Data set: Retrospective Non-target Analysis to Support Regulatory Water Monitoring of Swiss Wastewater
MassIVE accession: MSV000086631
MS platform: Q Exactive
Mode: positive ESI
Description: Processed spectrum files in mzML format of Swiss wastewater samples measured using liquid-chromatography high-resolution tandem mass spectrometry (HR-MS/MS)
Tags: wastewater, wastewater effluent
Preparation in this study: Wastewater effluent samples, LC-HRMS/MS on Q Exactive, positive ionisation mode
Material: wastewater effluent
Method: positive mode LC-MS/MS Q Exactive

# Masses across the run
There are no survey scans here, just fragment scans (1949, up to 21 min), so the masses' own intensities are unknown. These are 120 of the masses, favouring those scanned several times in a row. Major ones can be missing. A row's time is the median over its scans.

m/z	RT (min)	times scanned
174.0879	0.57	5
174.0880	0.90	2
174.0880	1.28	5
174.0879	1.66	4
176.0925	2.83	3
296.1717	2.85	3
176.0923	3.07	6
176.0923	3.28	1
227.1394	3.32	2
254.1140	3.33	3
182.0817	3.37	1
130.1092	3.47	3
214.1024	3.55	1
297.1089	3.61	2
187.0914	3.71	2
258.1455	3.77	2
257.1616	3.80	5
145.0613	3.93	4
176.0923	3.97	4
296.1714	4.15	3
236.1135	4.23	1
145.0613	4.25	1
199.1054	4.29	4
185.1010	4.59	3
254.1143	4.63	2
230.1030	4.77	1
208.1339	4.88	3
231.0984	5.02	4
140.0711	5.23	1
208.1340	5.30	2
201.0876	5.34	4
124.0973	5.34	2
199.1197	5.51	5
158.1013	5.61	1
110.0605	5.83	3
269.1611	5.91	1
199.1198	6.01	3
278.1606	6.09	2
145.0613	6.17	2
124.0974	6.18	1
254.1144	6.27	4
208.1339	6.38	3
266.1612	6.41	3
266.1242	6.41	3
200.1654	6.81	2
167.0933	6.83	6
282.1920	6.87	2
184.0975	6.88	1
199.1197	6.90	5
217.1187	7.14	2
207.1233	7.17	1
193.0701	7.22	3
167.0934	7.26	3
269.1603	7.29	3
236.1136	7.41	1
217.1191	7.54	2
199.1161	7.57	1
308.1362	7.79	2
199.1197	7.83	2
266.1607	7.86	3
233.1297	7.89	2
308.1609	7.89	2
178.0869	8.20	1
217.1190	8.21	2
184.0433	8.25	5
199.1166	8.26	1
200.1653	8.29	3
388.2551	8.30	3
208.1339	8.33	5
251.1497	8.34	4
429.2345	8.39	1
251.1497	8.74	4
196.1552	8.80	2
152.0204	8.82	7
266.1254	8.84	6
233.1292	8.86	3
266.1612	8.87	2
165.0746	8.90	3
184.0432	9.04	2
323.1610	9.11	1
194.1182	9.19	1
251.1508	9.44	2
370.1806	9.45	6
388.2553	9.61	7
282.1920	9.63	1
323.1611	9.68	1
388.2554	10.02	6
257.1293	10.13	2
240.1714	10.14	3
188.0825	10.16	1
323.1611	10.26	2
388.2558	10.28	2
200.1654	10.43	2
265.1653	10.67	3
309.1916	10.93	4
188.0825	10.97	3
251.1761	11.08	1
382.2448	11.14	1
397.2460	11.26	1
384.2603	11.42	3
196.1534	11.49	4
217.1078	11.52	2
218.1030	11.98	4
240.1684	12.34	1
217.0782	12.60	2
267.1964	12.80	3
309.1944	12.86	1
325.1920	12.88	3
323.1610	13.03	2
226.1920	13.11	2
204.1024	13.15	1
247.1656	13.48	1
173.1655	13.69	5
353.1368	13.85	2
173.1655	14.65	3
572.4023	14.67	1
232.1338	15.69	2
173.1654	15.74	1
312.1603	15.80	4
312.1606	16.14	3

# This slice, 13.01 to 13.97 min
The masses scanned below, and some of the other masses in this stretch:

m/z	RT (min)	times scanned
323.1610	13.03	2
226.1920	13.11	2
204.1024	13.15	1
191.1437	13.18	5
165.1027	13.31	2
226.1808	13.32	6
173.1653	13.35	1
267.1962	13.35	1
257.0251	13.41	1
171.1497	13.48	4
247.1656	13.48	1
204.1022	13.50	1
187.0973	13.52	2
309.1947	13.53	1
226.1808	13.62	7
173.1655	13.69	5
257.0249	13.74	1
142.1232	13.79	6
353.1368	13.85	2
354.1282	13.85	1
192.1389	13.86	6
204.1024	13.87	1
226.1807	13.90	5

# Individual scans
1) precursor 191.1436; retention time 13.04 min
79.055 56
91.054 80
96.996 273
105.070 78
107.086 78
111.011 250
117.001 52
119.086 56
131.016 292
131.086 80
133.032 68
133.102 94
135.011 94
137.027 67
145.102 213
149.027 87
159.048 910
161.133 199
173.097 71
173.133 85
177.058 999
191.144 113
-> Best ion formula, uncertain: C13H19O+. Some main peaks are unassigned, so the spectrum may be mixed.

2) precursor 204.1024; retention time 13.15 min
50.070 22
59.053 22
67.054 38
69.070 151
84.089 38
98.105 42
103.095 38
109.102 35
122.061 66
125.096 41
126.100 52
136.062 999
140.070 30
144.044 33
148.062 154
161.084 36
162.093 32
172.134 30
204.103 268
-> Best ion formula, uncertain: C12H14NO2+. This ion alone may not settle the call. Some main peaks are unassigned, so the spectrum may be mixed.

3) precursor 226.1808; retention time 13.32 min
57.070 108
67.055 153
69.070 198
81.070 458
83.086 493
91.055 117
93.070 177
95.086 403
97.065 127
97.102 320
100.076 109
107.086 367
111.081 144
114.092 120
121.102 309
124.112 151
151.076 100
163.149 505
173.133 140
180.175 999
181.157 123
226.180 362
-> Ion formula C13H24NO2+; adduct and structure open. (p = 1.00).
Peaks:
226.180 C13H24NO2+ (precursor)
180.175 C12H22N+ loss of CH2O2
173.133 C13H17+ loss of 2 H2O + NH3
163.149 C12H19+ loss of CH5NO2
124.112 C8H14N+ loss of C5H10O2
121.102 C9H13+ loss of C4H11NO2
114.092 C6H12NO+ loss of C7H12O
111.081 C7H11O+ loss of C6H13NO
107.086 C8H11+ loss of C5H13NO2
100.076 C5H10NO+ loss of C8H14O
97.102 C7H13+ loss of C6H11NO2
97.065 C6H9O+ loss of C7H15NO
95.086 C7H11+ loss of C6H13NO2
93.070 C7H9+ loss of C6H15NO2
91.055 C7H7+
83.086 C6H11+ loss of C7H13NO2
81.070 C6H9+ loss of C7H15NO2
69.070 C5H9+ loss of C8H15NO2
67.055 C5H7+ loss of C8H17NO2
57.070 C4H9+ loss of C9H15NO2
Candidates, with the chance of each:
13-amino-13-oxotridecanoic acid, NC(=O)CCCCCCCCCCCC(=O)O as [M+H-H2O]+ (in silico) (9%)
azacyclotetradecane-2,14-dione, O=C1CCCCCCCCCCCC(=O)N1 as [M+H]+ (3%)
12-(methylamino)-12-oxododecanoic acid, CNC(=O)CCCCCCCCCCC(=O)O as [M+H-H2O]+ (3%)
none of these (85%)

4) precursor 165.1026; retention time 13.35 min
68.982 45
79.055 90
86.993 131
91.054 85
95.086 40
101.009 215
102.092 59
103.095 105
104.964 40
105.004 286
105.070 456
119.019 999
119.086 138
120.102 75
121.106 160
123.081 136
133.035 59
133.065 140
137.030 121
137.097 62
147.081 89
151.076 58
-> Best ion formula, uncertain: C9H13N2O+. This spectrum alone may not be enough to confirm it.

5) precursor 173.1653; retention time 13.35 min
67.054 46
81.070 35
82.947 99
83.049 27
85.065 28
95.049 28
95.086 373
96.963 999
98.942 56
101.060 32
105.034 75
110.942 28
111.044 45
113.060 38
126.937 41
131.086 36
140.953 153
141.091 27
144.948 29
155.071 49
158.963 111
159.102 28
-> Likely formula C9H20N2O ([M+H]+, ion C9H21N2O+). Some main peaks are unassigned, so the spectrum may be mixed.

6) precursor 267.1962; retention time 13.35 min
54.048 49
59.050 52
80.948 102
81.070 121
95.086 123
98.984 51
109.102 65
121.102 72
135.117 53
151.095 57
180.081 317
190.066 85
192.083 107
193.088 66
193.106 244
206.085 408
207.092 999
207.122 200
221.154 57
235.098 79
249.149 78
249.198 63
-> Best ion formula, uncertain: C16H27O3+. This spectrum alone may not be enough to confirm it. Some main peaks are unassigned, so the spectrum may be mixed.

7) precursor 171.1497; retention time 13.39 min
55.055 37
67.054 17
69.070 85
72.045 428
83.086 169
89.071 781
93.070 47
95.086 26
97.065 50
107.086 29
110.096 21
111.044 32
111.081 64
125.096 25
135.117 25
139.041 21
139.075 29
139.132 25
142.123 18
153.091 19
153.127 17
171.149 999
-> [M+H]+ of C9H18N2O; best candidate, uncertain: 3-Cyclohexyl-1,1-dimethylurea, CN(C)C(=O)NC1CCCCC1. (p = 0.59).
Peaks:
171.149 C9H19N2O+ (precursor)
111.081 C7H11O+ loss of C2H8N2
97.065 C6H9O+ loss of C3H10N2
93.070 C7H9+
89.071 C3H9N2O+ loss of C6H10
83.086 C6H11+ loss of C3H8N2O
72.045 C3H6NO+ loss of C6H13N
69.070 C5H9+ loss of C4H10N2O
55.055 C4H7+ loss of C5H12N2O
Candidates for C9H18N2O [M+H]+, with the chance of each:
3-Cyclohexyl-1,1-dimethylurea, CN(C)C(=O)NC1CCCCC1 (59%)
none of these (41%)

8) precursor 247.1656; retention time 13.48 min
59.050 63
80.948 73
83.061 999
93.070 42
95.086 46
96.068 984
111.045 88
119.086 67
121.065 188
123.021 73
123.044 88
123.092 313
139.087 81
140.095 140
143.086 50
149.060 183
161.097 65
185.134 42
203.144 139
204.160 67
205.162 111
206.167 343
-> Small ions: 111.045 C6H7O2+, 83.061 C4H7N2+, 59.050 C3H7O+. No formula scored well. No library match.

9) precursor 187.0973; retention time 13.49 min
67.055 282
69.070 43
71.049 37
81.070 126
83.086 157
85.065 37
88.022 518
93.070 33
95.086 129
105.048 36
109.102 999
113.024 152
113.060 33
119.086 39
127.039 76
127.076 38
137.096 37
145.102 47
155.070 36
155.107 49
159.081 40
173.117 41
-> Likely formula C9H14O4 ([M+H]+, ion C9H15O4+). (p = 0.88).
Peaks:
127.039 C6H7O3+ loss of C3H8O
113.024 C5H5O3+ loss of C4H10O
109.102 C8H13+ loss of CH2O4
95.086 C7H11+ loss of C2H4O4
83.086 C6H11+ loss of C3H4O4
81.070 C6H9+ loss of C3H6O4
69.070 C5H9+ loss of C4H6O4
67.055 C5H7+ loss of C4H8O4

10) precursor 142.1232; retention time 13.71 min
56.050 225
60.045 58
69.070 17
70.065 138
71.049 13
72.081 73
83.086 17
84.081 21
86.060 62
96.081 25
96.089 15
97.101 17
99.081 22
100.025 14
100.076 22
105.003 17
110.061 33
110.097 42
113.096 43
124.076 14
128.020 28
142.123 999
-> Ion formula C8H16NO+; adduct and structure open. (p = 1.00).
Peaks:
142.123 C8H16NO+ (precursor)
113.096 C7H13O+ loss of CH3N
110.097 C7H12N+ loss of CH4O
100.076 C5H10NO+ loss of C3H6
99.081 C6H11O+ loss of C2H5N
97.101 C7H13+ loss of CH3NO
96.081 C6H10N+ loss of C2H6O
86.060 C4H8NO+ loss of C4H8
84.081 C5H10N+ loss of C3H6O
83.086 C6H11+ loss of C2H5NO
72.081 C4H10N+ loss of C4H6O
71.049 C4H7O+ loss of C4H9N
70.065 C4H8N+ loss of C4H8O
69.070 C5H9+ loss of C3H7NO
60.045 C2H6NO+ loss of C6H10
56.050 C3H6N+ loss of C5H10O

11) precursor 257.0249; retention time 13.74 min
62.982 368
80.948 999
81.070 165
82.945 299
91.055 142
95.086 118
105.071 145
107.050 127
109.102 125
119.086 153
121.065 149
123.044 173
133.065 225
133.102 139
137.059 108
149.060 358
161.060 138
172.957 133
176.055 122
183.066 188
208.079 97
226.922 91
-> Small ions: 123.044 C7H7O2+, 121.065 C8H9O+, 107.050 C7H7O+, 105.071 C8H9+, 91.055 C7H7+. No formula scored well. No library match.

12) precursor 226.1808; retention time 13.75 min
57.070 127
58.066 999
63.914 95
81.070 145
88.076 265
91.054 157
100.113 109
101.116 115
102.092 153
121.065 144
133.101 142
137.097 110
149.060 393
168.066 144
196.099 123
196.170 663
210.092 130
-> Ion formula C13H24NO2+; adduct and structure open. (p = 1.00).
Peaks:
196.170 C12H22NO+ loss of CH2O
137.097 C9H13O+ loss of C4H11NO
133.101 C10H13+
121.065 C8H9O+
91.054 C7H7+
81.070 C6H9+ loss of C7H15NO2
57.070 C4H9+ loss of C9H15NO2

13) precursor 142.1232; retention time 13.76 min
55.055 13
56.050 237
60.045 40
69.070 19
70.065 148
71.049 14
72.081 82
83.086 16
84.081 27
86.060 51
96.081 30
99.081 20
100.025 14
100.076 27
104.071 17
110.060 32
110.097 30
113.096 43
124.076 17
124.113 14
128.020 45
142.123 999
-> Ion formula C8H16NO+; adduct and structure open. (p = 1.00).
Peaks:
142.123 C8H16NO+ (precursor)
124.113 C8H14N+ loss of H2O
113.096 C7H13O+ loss of CH3N
110.097 C7H12N+ loss of CH4O
100.076 C5H10NO+ loss of C3H6
99.081 C6H11O+ loss of C2H5N
96.081 C6H10N+ loss of C2H6O
86.060 C4H8NO+ loss of C4H8
84.081 C5H10N+ loss of C3H6O
83.086 C6H11+ loss of C2H5NO
72.081 C4H10N+ loss of C4H6O
71.049 C4H7O+ loss of C4H9N
70.065 C4H8N+ loss of C4H8O
69.070 C5H9+ loss of C3H7NO
60.045 C2H6NO+ loss of C6H10
56.050 C3H6N+ loss of C5H10O
55.055 C4H7+ loss of C4H9NO

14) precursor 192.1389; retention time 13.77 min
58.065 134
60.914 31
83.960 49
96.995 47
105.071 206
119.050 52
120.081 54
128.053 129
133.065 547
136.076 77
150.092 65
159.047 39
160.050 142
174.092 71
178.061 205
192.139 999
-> Ion formula C12H18NO+; adduct and structure open. (p = 0.97).
Peaks:
192.139 C12H18NO+ (precursor)
150.092 C9H12NO+ loss of C3H6
136.076 C8H10NO+ loss of C4H8
133.065 C9H9O+ loss of C3H9N
120.081 C8H10N+ loss of C4H8O
119.050 C8H7O+ loss of C4H11N
105.071 C8H9+ loss of C4H9NO
58.065 C3H8N+ loss of C9H10O

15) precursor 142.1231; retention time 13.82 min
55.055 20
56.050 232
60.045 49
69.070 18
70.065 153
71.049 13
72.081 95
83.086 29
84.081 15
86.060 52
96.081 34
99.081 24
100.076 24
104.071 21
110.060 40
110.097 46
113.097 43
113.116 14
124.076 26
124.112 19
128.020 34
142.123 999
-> Ion formula C8H16NO+; adduct and structure open. (p = 1.00).
Peaks:
142.123 C8H16NO+ (precursor)
124.112 C8H14N+ loss of H2O
113.097 C7H13O+ loss of CH3N
110.097 C7H12N+ loss of CH4O
100.076 C5H10NO+ loss of C3H6
99.081 C6H11O+ loss of C2H5N
96.081 C6H10N+ loss of C2H6O
86.060 C4H8NO+ loss of C4H8
84.081 C5H10N+ loss of C3H6O
83.086 C6H11+ loss of C2H5NO
72.081 C4H10N+ loss of C4H6O
71.049 C4H7O+ loss of C4H9N
70.065 C4H8N+ loss of C4H8O
69.070 C5H9+ loss of C3H7NO
60.045 C2H6NO+ loss of C6H10
56.050 C3H6N+ loss of C5H10O
55.055 C4H7+ loss of C4H9NO

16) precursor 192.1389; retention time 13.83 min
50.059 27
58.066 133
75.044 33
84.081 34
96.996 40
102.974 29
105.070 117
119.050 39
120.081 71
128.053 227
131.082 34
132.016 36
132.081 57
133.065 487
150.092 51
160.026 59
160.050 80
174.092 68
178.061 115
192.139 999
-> Ion formula C12H18NO+; adduct and structure open. (p = 0.97).
Peaks:
192.139 C12H18NO+ (precursor)
150.092 C9H12NO+ loss of C3H6
133.065 C9H9O+ loss of C3H9N
132.081 C9H10N+ loss of C3H8O
120.081 C8H10N+ loss of C4H8O
119.050 C8H7O+ loss of C4H11N
105.070 C8H9+ loss of C4H9NO
84.081 C5H10N+ loss of C7H8O
58.066 C3H8N+ loss of C9H10O

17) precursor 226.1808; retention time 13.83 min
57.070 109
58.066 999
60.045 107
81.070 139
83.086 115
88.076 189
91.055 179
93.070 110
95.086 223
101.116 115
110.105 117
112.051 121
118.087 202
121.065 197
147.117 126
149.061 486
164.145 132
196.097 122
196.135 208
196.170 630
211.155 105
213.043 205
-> Ion formula C13H24NO2+; adduct and structure open. (p = 1.00).
Peaks:
196.170 C12H22NO+ loss of CH2O
164.145 C11H18N+ loss of C2H6O2
147.117 C11H15+
121.065 C8H9O+
95.086 C7H11+ loss of C6H13NO2
93.070 C7H9+ loss of C6H15NO2
91.055 C7H7+
83.086 C6H11+ loss of C7H13NO2
81.070 C6H9+ loss of C7H15NO2
57.070 C4H9+ loss of C9H15NO2

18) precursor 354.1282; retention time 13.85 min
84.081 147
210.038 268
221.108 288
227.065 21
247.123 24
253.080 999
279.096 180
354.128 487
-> Likely formula C19H19N3O2S ([M+H]+, ion C19H20N3O2S+). (p = 0.99). Class: Benzothiazepines.
Peaks:
354.128 C19H20N3O2S+ (precursor)
279.096 C17H15N2S+ loss of C2H5NO2
253.080 C15H13N2S+ loss of C4H7NO2
221.108 C15H13N2+ loss of C4H7NO2S
210.038 C13H8NS+ loss of C6H12N2O2
84.081 C5H10N+
Candidates for C19H19N3O2S [M+H]+, with the chance of each:
O=C(O)CN1CCN(C2=Nc3ccccc3Sc3ccccc32)CC1 (in silico) (20%)
none of these (80%)

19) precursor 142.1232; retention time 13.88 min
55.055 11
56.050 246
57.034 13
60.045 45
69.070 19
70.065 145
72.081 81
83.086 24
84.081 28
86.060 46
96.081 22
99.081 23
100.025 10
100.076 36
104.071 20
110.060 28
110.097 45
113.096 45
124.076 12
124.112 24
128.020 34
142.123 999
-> Ion formula C8H16NO+; adduct and structure open. (p = 1.00).
Peaks:
142.123 C8H16NO+ (precursor)
124.112 C8H14N+ loss of H2O
113.096 C7H13O+ loss of CH3N
110.097 C7H12N+ loss of CH4O
100.076 C5H10NO+ loss of C3H6
99.081 C6H11O+ loss of C2H5N
96.081 C6H10N+ loss of C2H6O
86.060 C4H8NO+ loss of C4H8
84.081 C5H10N+ loss of C3H6O
83.086 C6H11+ loss of C2H5NO
72.081 C4H10N+ loss of C4H6O
70.065 C4H8N+ loss of C4H8O
69.070 C5H9+ loss of C3H7NO
60.045 C2H6NO+ loss of C6H10
57.034 C3H5O+ loss of C5H11N
56.050 C3H6N+ loss of C5H10O
55.055 C4H7+ loss of C4H9NO

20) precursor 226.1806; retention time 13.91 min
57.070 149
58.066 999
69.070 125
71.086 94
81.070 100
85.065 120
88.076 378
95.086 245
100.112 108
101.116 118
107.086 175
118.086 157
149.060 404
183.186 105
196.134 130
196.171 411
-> Ion formula C13H24NO2+; adduct and structure open. (p = 1.00).
Peaks:
196.171 C12H22NO+ loss of CH2O
196.134 C11H18NO2+ loss of C2H6
107.086 C8H11+ loss of C5H13NO2
95.086 C7H11+ loss of C6H13NO2
85.065 C5H9O+ loss of C8H15NO
81.070 C6H9+ loss of C7H15NO2
71.086 C5H11+ loss of C8H13NO2
69.070 C5H9+ loss of C8H15NO2
57.070 C4H9+ loss of C9H15NO2

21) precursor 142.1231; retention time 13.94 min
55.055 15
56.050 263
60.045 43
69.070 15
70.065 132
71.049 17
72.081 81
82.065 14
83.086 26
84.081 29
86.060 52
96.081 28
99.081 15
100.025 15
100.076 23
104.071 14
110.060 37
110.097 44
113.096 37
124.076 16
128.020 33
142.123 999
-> Ion formula C8H16NO+; adduct and structure open. (p = 1.00).
Peaks:
142.123 C8H16NO+ (precursor)
113.096 C7H13O+ loss of CH3N
110.097 C7H12N+ loss of CH4O
100.076 C5H10NO+ loss of C3H6
99.081 C6H11O+ loss of C2H5N
96.081 C6H10N+ loss of C2H6O
86.060 C4H8NO+ loss of C4H8
84.081 C5H10N+ loss of C3H6O
83.086 C6H11+ loss of C2H5NO
82.065 C5H8N+ loss of C3H8O
72.081 C4H10N+ loss of C4H6O
71.049 C4H7O+ loss of C4H9N
70.065 C4H8N+ loss of C4H8O
69.070 C5H9+ loss of C3H7NO
60.045 C2H6NO+ loss of C6H10
56.050 C3H6N+ loss of C5H10O
55.055 C4H7+ loss of C4H9NO

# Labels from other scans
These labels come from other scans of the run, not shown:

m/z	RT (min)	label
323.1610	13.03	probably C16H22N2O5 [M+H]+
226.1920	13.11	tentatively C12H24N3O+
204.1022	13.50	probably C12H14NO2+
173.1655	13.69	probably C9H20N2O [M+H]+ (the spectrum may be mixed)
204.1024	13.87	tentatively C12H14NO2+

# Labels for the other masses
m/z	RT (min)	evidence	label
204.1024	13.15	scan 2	tentatively C12H14NO2+ (the spectrum may be mixed)
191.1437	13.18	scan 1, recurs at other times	tentatively C13H19O+ (the spectrum may be mixed) (perhaps background, or a peak's tail)
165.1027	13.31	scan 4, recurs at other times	tentatively C9H13N2O+ (perhaps background, or a peak's tail)
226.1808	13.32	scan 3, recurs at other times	C13H24NO2+ (perhaps background, or a peak's tail)
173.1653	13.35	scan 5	probably C9H20N2O [M+H]+ (the spectrum may be mixed)
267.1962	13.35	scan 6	tentatively C16H27O3+ (the spectrum may be mixed)
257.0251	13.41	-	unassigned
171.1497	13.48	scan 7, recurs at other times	tentatively 3-Cyclohexyl-1,1-dimethylurea, C9H18N2O [M+H]+ (perhaps background, or a peak's tail)
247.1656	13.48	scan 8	unassigned
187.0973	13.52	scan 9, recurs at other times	probably C9H14O4 [M+H]+ (perhaps background, or a peak's tail)
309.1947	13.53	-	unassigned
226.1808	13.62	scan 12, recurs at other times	C13H24NO2+ (perhaps background, or a peak's tail)
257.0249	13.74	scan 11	unassigned
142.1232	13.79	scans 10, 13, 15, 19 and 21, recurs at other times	C8H16NO+ (perhaps background, or a peak's tail)
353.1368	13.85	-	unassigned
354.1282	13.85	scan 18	probably C19H19N3O2S [M+H]+
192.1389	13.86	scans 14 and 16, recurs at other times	C12H18NO+ (perhaps background, or a peak's tail)
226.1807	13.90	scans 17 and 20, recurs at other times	C13H24NO2+ (perhaps background, or a peak's tail)